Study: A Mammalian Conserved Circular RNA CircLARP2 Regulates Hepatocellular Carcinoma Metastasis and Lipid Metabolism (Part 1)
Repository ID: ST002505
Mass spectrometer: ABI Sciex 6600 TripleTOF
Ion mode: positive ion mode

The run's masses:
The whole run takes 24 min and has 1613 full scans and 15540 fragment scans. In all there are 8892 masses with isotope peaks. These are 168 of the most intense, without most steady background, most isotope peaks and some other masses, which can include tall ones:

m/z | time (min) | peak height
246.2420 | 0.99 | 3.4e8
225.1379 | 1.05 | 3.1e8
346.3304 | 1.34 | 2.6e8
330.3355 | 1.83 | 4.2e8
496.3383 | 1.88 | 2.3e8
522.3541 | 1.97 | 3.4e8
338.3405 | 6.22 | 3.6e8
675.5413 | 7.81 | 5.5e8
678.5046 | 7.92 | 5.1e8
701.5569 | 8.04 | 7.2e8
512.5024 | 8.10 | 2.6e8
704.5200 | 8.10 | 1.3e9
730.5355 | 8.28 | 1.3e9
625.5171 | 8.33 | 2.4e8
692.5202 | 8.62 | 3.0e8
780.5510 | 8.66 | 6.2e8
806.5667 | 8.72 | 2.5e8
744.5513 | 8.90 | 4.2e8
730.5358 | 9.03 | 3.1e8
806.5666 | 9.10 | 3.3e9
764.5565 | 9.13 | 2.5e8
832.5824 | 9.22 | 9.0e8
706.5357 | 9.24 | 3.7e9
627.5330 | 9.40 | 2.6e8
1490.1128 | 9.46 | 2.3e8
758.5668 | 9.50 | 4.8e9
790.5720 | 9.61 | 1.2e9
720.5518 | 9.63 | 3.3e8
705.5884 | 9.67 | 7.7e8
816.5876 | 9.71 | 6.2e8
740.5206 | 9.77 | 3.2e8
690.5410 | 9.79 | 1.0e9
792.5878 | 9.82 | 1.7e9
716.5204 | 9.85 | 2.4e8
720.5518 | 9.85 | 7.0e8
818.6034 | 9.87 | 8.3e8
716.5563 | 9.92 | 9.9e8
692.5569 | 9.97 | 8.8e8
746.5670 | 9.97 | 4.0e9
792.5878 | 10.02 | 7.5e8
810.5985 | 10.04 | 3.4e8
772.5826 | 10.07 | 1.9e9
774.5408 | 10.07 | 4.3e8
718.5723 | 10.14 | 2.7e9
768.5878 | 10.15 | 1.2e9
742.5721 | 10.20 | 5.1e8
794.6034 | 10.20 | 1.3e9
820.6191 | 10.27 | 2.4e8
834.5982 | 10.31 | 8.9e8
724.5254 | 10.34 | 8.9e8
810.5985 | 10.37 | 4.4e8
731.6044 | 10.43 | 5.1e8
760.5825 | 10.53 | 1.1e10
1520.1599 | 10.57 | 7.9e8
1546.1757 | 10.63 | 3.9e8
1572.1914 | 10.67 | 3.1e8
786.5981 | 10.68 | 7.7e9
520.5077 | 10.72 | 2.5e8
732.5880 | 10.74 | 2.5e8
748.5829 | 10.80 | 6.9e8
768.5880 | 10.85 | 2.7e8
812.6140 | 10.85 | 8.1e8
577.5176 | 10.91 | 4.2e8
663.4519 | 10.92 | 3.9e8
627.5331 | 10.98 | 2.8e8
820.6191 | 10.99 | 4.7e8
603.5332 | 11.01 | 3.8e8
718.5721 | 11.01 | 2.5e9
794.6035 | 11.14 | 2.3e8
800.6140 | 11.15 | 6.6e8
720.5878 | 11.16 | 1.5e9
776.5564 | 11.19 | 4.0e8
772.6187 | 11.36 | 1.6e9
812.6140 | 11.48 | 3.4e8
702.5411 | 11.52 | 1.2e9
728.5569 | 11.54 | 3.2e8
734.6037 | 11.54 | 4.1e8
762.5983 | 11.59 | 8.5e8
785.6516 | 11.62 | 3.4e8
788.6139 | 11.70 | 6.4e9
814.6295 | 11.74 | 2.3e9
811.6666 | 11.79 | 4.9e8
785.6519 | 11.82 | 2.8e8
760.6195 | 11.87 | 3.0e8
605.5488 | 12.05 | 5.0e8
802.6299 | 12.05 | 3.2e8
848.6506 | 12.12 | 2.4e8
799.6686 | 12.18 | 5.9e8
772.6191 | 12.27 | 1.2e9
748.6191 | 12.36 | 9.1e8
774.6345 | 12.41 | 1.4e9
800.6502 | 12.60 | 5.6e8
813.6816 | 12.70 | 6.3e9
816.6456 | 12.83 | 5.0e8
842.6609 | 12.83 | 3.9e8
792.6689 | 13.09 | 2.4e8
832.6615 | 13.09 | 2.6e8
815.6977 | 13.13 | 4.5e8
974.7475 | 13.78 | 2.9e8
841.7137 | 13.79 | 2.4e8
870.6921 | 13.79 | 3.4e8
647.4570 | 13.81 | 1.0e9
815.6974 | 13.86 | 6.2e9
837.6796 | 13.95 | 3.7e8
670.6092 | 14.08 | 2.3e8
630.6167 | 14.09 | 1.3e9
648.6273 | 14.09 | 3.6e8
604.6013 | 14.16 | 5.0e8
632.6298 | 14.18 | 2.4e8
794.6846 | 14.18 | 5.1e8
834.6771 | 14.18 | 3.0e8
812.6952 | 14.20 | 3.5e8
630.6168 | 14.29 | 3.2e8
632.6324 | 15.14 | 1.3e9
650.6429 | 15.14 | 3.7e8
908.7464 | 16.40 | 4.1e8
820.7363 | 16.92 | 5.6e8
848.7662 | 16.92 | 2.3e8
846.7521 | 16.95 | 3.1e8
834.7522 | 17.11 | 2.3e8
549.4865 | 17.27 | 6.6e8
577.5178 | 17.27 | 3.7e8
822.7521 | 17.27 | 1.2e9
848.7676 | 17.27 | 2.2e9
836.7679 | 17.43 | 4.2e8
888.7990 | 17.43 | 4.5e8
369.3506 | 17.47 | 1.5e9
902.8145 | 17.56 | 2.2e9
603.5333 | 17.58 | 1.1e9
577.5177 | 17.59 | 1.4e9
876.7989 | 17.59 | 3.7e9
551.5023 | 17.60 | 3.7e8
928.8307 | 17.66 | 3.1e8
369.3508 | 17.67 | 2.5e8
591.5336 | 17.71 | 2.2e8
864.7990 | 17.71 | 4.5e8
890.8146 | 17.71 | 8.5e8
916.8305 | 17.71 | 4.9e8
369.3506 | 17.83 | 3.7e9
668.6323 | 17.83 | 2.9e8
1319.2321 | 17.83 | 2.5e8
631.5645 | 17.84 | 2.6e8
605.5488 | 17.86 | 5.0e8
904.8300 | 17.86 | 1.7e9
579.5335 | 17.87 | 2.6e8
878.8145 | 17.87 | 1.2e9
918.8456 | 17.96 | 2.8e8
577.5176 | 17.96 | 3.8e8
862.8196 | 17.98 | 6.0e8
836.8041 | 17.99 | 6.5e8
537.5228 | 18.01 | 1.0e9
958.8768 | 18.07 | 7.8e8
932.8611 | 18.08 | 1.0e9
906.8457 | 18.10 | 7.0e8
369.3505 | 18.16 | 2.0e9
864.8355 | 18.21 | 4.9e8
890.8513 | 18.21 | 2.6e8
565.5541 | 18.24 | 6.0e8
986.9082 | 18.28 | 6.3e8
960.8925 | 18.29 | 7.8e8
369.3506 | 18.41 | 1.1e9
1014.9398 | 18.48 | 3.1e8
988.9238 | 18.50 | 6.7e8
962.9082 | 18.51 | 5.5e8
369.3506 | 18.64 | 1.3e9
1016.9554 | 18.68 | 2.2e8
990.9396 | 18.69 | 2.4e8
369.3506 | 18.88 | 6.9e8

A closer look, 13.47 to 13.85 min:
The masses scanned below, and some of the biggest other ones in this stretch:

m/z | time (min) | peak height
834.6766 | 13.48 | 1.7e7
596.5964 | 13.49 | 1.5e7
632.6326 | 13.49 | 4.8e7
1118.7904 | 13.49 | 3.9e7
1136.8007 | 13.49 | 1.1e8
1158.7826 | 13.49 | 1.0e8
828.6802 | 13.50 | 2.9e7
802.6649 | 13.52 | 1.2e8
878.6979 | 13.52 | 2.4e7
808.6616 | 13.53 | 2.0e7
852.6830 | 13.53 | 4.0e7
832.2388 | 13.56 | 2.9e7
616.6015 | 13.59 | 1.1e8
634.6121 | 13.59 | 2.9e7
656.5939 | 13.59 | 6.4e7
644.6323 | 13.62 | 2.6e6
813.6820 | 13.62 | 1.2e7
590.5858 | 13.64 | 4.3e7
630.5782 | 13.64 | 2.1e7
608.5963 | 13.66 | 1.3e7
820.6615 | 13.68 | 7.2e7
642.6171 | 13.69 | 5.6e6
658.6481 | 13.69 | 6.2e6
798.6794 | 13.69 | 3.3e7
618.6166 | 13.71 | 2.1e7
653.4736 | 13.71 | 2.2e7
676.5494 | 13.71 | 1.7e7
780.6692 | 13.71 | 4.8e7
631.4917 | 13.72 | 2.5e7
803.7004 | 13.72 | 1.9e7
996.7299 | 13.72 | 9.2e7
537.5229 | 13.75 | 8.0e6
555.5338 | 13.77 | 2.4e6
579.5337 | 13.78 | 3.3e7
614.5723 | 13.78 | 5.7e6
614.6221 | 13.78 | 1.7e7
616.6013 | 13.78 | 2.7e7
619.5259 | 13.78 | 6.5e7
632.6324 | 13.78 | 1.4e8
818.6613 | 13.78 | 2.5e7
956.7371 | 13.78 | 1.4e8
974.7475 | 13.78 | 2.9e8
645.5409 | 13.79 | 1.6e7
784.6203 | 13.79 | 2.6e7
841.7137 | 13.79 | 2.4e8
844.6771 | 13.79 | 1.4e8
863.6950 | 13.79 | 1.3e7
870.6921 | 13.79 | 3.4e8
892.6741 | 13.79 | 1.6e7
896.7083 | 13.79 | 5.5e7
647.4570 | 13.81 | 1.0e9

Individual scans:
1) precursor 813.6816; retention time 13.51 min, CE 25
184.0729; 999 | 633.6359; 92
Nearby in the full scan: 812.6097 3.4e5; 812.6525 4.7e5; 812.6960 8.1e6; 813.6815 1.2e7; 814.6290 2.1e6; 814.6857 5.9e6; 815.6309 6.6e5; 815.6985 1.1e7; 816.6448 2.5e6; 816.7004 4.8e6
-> Fragments are those of a sphingomyelin. Mass fits SM 42:2;O2, C47H93N2O6P, as [M+H]+. Only the total of carbons and double bonds is known.
Peak formulas, by exact mass: 184.0729 = C5H15NO4P+

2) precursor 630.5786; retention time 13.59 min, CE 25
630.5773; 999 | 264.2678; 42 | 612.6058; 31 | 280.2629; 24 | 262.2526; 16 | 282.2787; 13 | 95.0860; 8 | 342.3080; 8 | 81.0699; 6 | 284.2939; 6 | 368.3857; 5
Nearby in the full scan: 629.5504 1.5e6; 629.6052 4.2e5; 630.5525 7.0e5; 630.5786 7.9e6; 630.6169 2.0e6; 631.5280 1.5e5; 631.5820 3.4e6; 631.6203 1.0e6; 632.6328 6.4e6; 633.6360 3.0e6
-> [M+Na]+ of Cer 39:1;O2, C39H77NO3. Another ion of the same compound would help confirm this.
Peak formulas, by exact mass: 630.5773 = precursor | 284.2939 = C18H38NO+ | 282.2787 = C18H36NO+ | 280.2629 = C18H34NO+ | 264.2678 = C18H34N+ | 262.2526 = C18H32N+ | 95.0860 = C7H11+ | 81.0699 = C6H9+

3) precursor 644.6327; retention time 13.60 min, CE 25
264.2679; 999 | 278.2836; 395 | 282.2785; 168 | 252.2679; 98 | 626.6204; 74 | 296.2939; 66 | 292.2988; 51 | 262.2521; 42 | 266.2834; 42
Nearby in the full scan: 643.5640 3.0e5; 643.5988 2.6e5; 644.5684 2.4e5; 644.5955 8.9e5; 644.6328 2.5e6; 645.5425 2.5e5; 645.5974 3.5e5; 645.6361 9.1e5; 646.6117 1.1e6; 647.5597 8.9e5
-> ceramide; Cer 43:2;O2; C43H83NO3; [M+H-H2O]+.
Peak formulas, by exact mass: 296.2939 = C19H38NO+ | 282.2785 = C18H36NO+ | 278.2836 = C19H36N+ | 266.2834 = C18H36N+ | 264.2679 = C18H34N+ | 262.2521 = C18H32N+ | 252.2679 = C17H34N+

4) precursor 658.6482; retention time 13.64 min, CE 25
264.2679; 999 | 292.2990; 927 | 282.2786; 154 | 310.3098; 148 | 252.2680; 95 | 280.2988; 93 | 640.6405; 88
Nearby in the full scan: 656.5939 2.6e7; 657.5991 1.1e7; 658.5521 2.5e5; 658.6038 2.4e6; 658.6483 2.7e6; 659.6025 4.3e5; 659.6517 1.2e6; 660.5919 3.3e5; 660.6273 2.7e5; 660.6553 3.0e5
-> Composition C44H84NO2+; not identified further. Likely class: Sphingolipids.
Peak formulas, by exact mass: 640.6405 = C44H82NO+ loss of H2O | 310.3098 = C20H40NO+ | 292.2990 = C20H38N+ | 282.2786 = C18H36NO+ | 264.2679 = C18H34N+ | 252.2680 = C17H34N+

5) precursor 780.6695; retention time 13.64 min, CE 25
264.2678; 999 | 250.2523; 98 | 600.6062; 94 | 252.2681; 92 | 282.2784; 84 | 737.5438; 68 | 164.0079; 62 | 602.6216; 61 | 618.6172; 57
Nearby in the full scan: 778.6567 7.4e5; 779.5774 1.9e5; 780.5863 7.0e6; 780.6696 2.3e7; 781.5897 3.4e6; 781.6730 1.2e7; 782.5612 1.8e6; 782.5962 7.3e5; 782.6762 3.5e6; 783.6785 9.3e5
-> Likely formula C47H91NO8 ([M+H-H2O]+, ion C47H90NO7+). Likely class: Sphingolipids.
Peak formulas, by exact mass: 618.6172 = C41H80NO2+ loss of C6H10O5 | 600.6062 = C41H78NO+ loss of C6H12O6 | 282.2784 = C18H36NO+ | 264.2678 = C18H34N+ | 252.2681 = C17H34N+ | 250.2523 = C17H32N+

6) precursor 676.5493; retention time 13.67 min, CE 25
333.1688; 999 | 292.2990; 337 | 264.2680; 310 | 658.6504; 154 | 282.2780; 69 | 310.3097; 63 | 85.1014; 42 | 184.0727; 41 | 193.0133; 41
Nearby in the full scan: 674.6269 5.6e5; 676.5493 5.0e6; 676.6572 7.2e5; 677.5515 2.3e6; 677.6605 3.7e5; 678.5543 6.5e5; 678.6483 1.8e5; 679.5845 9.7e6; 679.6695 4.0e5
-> Composition C41H74NO6+; not identified further. Likely class: Benzene and substituted derivatives.
Peak formulas, by exact mass: 333.1688 = C19H25O5+ | 310.3097 = C20H40NO+ | 264.2680 = C18H34N+ | 193.0133 = C9H5O5+ | 85.1014 = C6H13+

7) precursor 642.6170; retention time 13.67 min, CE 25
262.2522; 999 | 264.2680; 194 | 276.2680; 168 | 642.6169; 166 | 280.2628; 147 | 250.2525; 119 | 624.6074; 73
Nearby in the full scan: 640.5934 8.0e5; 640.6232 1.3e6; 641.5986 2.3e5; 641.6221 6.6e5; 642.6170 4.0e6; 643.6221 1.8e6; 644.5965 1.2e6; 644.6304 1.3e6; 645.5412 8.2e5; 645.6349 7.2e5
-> Composition C43H80NO2+; not identified further.
Peak formulas, by exact mass: 642.6169 = precursor | 624.6074 = C43H78NO+ loss of H2O | 280.2628 = C18H34NO+ | 276.2680 = C19H34N+ | 264.2680 = C18H34N+ | 262.2522 = C18H32N+ | 250.2525 = C17H32N+

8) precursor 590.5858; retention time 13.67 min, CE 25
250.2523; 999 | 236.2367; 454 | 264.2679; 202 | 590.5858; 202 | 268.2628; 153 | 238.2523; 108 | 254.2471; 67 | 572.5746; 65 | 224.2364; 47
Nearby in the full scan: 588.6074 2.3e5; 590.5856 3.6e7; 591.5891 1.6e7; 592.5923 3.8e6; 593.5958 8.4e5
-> Composition C39H76NO2+; not identified further. Likely class: Sphingolipids.
Peak formulas, by exact mass: 590.5858 = precursor | 268.2628 = C17H34NO+ | 264.2679 = C18H34N+ | 254.2471 = C16H32NO+ | 250.2523 = C17H32N+ | 238.2523 = C16H32N+ | 236.2367 = C16H30N+ | 224.2364 = C15H30N+

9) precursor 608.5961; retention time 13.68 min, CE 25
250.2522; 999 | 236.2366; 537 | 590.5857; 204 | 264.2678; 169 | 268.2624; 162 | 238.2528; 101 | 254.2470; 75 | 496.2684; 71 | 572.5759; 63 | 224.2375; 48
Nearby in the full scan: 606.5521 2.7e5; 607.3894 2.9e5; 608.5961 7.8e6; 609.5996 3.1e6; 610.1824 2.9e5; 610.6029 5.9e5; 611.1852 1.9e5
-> Appears at about the same time as scan 2, and together they fit one molecule, C39H77NO3, as [M+Na]+ there and [M+H]+ here. That would make the ion C39H78NO3+.
Peak formulas, by exact mass: 590.5857 = C39H76NO2+ loss of H2O | 572.5759 = C39H74NO+ loss of 2 H2O | 264.2678 = C18H34N+ | 254.2470 = C16H32NO+ | 250.2522 = C17H32N+ | 238.2528 = C16H32N+ | 236.2366 = C16H30N+ | 224.2375 = C15H30N+

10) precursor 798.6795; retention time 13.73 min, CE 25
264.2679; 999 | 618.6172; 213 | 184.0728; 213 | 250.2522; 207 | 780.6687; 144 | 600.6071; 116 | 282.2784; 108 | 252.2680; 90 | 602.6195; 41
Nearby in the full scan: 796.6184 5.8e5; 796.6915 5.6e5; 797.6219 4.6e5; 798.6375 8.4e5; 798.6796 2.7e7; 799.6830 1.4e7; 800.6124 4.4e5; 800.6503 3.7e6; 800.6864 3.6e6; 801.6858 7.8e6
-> Comes out with scan 5, and together they fit one molecule, C47H91NO8, as [M+H-H2O]+ there and [M+H]+ here. hexosylceramide; HexCer 18:1;O2/23:0; C47H91NO8; [M+H]+. Double-bond positions are not determined.
Peak formulas, by exact mass: 618.6172 = C41H80NO2+ loss of C6H12O6 | 600.6071 = C41H78NO+ loss of C6H14O7 | 282.2784 = C18H36NO+ | 264.2679 = C18H34N+ | 252.2680 = C17H34N+ | 250.2522 = C17H32N+

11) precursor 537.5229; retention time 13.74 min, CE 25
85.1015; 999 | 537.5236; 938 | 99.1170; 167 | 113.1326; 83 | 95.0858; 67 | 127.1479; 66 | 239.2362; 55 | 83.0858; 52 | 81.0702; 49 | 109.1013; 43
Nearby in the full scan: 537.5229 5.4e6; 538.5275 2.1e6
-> Composition C35H69O3+; not identified further. Another ion of the same compound would help confirm this.
Peak formulas, by exact mass: 537.5236 = precursor | 239.2362 = C16H31O+ | 127.1479 = C9H19+ | 113.1326 = C8H17+ | 109.1013 = C8H13+ | 99.1170 = C7H15+ | 95.0858 = C7H11+ | 85.1015 = C6H13+ | 83.0858 = C6H11+ | 81.0702 = C6H9+

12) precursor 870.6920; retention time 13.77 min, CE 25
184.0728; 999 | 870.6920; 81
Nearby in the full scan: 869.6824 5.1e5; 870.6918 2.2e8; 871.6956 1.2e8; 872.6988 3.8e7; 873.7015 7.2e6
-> Likely formula C50H96NO8P ([M+H]+, ion C50H97NO8P+). Likely class: Glycerophospholipids.
Peak formulas, by exact mass: 870.6920 = precursor | 184.0728 = C5H15NO4P+

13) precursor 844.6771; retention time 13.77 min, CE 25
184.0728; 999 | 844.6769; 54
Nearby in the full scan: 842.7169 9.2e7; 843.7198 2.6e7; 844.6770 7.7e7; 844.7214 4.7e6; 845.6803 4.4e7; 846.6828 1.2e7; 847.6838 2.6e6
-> Likely formula C48H94NO8P ([M+H]+, ion C48H95NO8P+).
Peak formulas, by exact mass: 844.6769 = precursor | 184.0728 = C5H15NO4P+

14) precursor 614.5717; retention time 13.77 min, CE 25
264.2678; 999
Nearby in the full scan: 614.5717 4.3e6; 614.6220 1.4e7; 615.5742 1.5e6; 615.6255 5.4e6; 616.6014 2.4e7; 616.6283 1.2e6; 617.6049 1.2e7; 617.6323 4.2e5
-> Composition C37H76NO5+; not identified further.
Peak formulas, by exact mass: 264.2678 = C18H34N+

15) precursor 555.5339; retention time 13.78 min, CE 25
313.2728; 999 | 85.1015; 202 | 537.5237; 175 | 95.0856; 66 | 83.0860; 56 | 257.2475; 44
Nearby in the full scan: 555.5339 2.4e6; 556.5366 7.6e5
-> Composition C35H71O4+; not identified further. Likely class: Glycerolipids.
Peak formulas, by exact mass: 537.5237 = C35H69O3+ loss of H2O | 313.2728 = C19H37O3+ | 257.2475 = C16H33O2+ | 95.0856 = C7H11+ | 85.1015 = C6H13+ | 83.0860 = C6H11+

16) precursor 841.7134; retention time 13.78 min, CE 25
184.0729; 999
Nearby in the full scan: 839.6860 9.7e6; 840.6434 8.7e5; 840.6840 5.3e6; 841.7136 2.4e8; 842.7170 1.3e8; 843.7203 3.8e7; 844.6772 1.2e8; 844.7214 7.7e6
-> Likely the lipid SM 44:2;O2 (C49H97N2O6P, [M+H]+).
Peak formulas, by exact mass: 184.0729 = C5H15NO4P+

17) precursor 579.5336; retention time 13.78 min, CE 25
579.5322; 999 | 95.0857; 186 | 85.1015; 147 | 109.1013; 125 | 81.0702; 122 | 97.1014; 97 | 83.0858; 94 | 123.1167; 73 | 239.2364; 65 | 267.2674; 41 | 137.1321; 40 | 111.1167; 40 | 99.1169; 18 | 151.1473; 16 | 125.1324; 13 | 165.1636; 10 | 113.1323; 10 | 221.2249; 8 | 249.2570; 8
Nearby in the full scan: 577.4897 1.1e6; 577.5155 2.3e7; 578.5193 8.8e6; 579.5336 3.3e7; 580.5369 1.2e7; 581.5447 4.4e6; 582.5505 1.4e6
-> Composition C37H71O4+; not identified further. Likely class: Glycerolipids.
Peak formulas, by exact mass: 579.5322 = precursor | 267.2674 = C18H35O+ | 249.2570 = C18H33+ | 239.2364 = C16H31O+ | 165.1636 = C12H21+ | 151.1473 = C11H19+ | 137.1321 = C10H17+ | 125.1324 = C9H17+ | 123.1167 = C9H15+ | 113.1323 = C8H17+ | 111.1167 = C8H15+ | 109.1013 = C8H13+ | 99.1169 = C7H15+ | 97.1014 = C7H13+ | 95.0857 = C7H11+ | 85.1015 = C6H13+ | 83.0858 = C6H11+ | 81.0702 = C6H9+

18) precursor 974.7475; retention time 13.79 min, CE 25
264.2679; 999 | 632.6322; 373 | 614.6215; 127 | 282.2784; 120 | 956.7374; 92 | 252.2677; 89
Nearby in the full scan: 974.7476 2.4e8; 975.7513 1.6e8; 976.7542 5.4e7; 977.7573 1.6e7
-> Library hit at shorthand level: Hex2Cer 18:1;O2/24:0 | C54H103NO13 | [M+H]+. Double-bond positions are not determined. Compound class: dihexosylceramide.
Peak formulas, by exact mass: 956.7374 = C54H102NO12+ loss of H2O | 632.6322 = C42H82NO2+ | 282.2784 = C18H36NO+ | 264.2679 = C18H34N+ | 252.2677 = C17H34N+

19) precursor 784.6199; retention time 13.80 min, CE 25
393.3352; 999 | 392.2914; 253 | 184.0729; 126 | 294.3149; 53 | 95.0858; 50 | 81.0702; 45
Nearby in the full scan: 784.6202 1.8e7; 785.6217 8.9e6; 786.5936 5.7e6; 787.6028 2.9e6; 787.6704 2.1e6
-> Likely formula C45H86NO7P ([M+H]+, ion C45H87NO7P+). Likely class: Glycerophospholipids.
Peak formulas, by exact mass: 393.3352 = C25H45O3+ | 392.2914 = C20H43NO4P+ | 294.3149 = C20H40N+ | 184.0729 = C5H15NO4P+ | 95.0858 = C7H11+ | 81.0702 = C6H9+

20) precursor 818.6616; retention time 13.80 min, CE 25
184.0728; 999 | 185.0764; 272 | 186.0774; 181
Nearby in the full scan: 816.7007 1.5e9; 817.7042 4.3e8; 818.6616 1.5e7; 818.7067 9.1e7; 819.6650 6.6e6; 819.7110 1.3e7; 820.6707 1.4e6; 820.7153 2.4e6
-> Likely formula C46H92NO8P ([M+H]+, ion C46H93NO8P+). Likely class: Glycerophospholipids.
Peak formulas, by exact mass: 184.0728 = C5H15NO4P+

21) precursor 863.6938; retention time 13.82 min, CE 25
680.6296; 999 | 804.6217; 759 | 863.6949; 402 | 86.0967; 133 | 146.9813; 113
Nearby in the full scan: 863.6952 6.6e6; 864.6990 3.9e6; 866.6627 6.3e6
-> Comes out with scan 16, and together they fit one molecule, C49H97N2O6P, as [M+H]+ there and [M+Na]+ here. That would make the ion C49H97N2NaO6P+.
Peak formulas, by exact mass: 863.6949 = precursor | 680.6296 = C44H83NNaO2+ loss of C5H14NO4P | 146.9813 = C2H5NaO4P+ | 86.0967 = C5H12N+

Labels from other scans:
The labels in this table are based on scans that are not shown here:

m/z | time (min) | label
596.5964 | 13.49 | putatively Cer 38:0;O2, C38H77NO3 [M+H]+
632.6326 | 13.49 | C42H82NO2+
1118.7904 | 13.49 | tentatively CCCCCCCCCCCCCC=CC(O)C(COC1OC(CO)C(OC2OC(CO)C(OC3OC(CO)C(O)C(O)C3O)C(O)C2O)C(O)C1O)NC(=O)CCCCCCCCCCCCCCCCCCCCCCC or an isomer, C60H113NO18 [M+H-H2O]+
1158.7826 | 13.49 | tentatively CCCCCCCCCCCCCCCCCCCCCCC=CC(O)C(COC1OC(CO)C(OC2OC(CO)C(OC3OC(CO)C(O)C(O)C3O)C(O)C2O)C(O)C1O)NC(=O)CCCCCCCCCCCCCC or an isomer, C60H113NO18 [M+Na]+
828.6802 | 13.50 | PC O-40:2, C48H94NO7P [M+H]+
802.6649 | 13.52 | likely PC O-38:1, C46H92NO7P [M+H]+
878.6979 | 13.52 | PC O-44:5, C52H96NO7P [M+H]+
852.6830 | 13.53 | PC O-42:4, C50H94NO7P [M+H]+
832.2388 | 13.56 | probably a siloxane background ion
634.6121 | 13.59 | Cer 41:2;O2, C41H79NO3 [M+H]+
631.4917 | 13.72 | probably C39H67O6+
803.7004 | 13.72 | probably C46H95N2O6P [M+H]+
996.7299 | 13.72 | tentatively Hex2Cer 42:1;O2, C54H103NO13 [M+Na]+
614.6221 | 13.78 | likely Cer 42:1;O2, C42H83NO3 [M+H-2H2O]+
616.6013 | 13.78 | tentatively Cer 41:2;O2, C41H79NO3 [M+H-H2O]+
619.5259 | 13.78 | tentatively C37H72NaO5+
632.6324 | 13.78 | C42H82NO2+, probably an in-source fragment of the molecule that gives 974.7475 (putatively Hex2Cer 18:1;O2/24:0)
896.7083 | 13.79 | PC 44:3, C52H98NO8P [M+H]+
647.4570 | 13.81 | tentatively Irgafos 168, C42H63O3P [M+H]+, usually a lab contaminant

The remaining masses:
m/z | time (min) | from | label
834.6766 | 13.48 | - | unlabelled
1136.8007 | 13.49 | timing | probably [M+H]+ of the molecule that gives 1158.7826 (C60H113NO18)
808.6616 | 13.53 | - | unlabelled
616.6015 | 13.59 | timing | probably [M+H-H2O]+ of the molecule that gives 634.6121 (Cer 41:2;O2)
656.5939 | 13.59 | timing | probably [M+Na]+ of the molecule that gives 634.6121 (Cer 41:2;O2)
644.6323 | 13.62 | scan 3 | Cer 43:2;O2, C43H83NO3 [M+H-H2O]+
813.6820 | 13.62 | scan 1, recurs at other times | SM 42:2;O2, C47H93N2O6P [M+H]+ (perhaps background, or a peak's tail)
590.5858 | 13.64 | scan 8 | C39H76NO2+
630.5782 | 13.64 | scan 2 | likely Cer 39:1;O2, C39H77NO3 [M+Na]+
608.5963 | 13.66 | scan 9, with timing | probably [M+H]+ of the molecule that gives 630.5782 (likely Cer 39:1;O2)
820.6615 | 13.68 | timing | probably [M+Na]+ of the molecule that gives 798.6794 (HexCer 18:1;O2/23:0)
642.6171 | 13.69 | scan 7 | C43H80NO2+
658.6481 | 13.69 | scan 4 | C44H84NO2+
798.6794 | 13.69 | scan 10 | HexCer 18:1;O2/23:0, C47H91NO8 [M+H]+
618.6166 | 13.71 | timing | probably an in-source fragment of the molecule that gives 798.6794 (HexCer 18:1;O2/23:0)
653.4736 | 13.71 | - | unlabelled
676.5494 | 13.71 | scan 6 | C41H74NO6+
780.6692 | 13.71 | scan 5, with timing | probably [M+H-H2O]+ of the molecule that gives 798.6794 (HexCer 18:1;O2/23:0)
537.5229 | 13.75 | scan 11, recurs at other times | probably C35H69O3+ (perhaps background, or a peak's tail)
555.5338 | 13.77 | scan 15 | C35H71O4+
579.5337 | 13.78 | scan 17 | C37H71O4+
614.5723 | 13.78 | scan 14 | C37H76NO5+
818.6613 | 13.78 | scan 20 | probably C46H92NO8P [M+H]+
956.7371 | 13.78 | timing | probably [M+H-H2O]+ of the molecule that gives 974.7475 (putatively Hex2Cer 18:1;O2/24:0)
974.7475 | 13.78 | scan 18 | putatively Hex2Cer 18:1;O2/24:0, C54H103NO13 [M+H]+
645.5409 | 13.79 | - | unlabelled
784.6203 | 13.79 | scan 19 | probably C45H86NO7P [M+H]+
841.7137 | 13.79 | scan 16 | likely SM 44:2;O2, C49H97N2O6P [M+H]+
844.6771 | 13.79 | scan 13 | probably C48H94NO8P [M+H]+
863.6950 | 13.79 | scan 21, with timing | probably [M+Na]+ of the molecule that gives 841.7137 (likely SM 44:2;O2)
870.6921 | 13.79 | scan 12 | probably C50H96NO8P [M+H]+
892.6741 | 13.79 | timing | probably [M+Na]+ of the molecule that gives 870.6921 (C50H96NO8P)

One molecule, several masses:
- At 13.49 min, 2 masses probably come from one molecule, tentatively CCCCCCCCCCCCCCCCCCCCCCC=CC(O)C(COC1OC(CO)C(OC2OC(CO)C(OC3OC(CO)C(O)C(O)C3O)C(O)C2O)C(O)C1O)NC(=O)CCCCCCCCCCCCCC or an isomer (C60H113NO18): 1158.7826 [M+Na]+ and 1136.8007 [M+H]+.
- At 13.59 min, 3 masses probably come from one molecule, Cer 41:2;O2 (C41H79NO3): 634.6121 [M+H]+, 656.5939 [M+Na]+ and 616.6015 [M+H-H2O]+.
- At 13.64 min, 2 masses probably come from one molecule, likely Cer 39:1;O2 (C39H77NO3): 630.5782 [M+Na]+ and 608.5963 [M+H]+.
- At 13.69 min, 4 masses probably come from one molecule, HexCer 18:1;O2/23:0 (C47H91NO8): 798.6794 [M+H]+, 820.6615 [M+Na]+, 780.6692 [M+H-H2O]+ and 618.6166 fragment.
- At 13.78 min, 3 masses probably come from one molecule, putatively Hex2Cer 18:1;O2/24:0 (C54H103NO13): 974.7475 [M+H]+, 956.7371 [M+H-H2O]+ and 632.6324 fragment.
- At 13.79 min, 2 masses probably come from one molecule, likely SM 44:2;O2 (C49H97N2O6P): 841.7137 [M+H]+ and 863.6950 [M+Na]+.
- At 13.79 min, 2 masses probably come from one molecule, C50H96NO8P: 870.6921 [M+H]+ and 892.6741 [M+Na]+.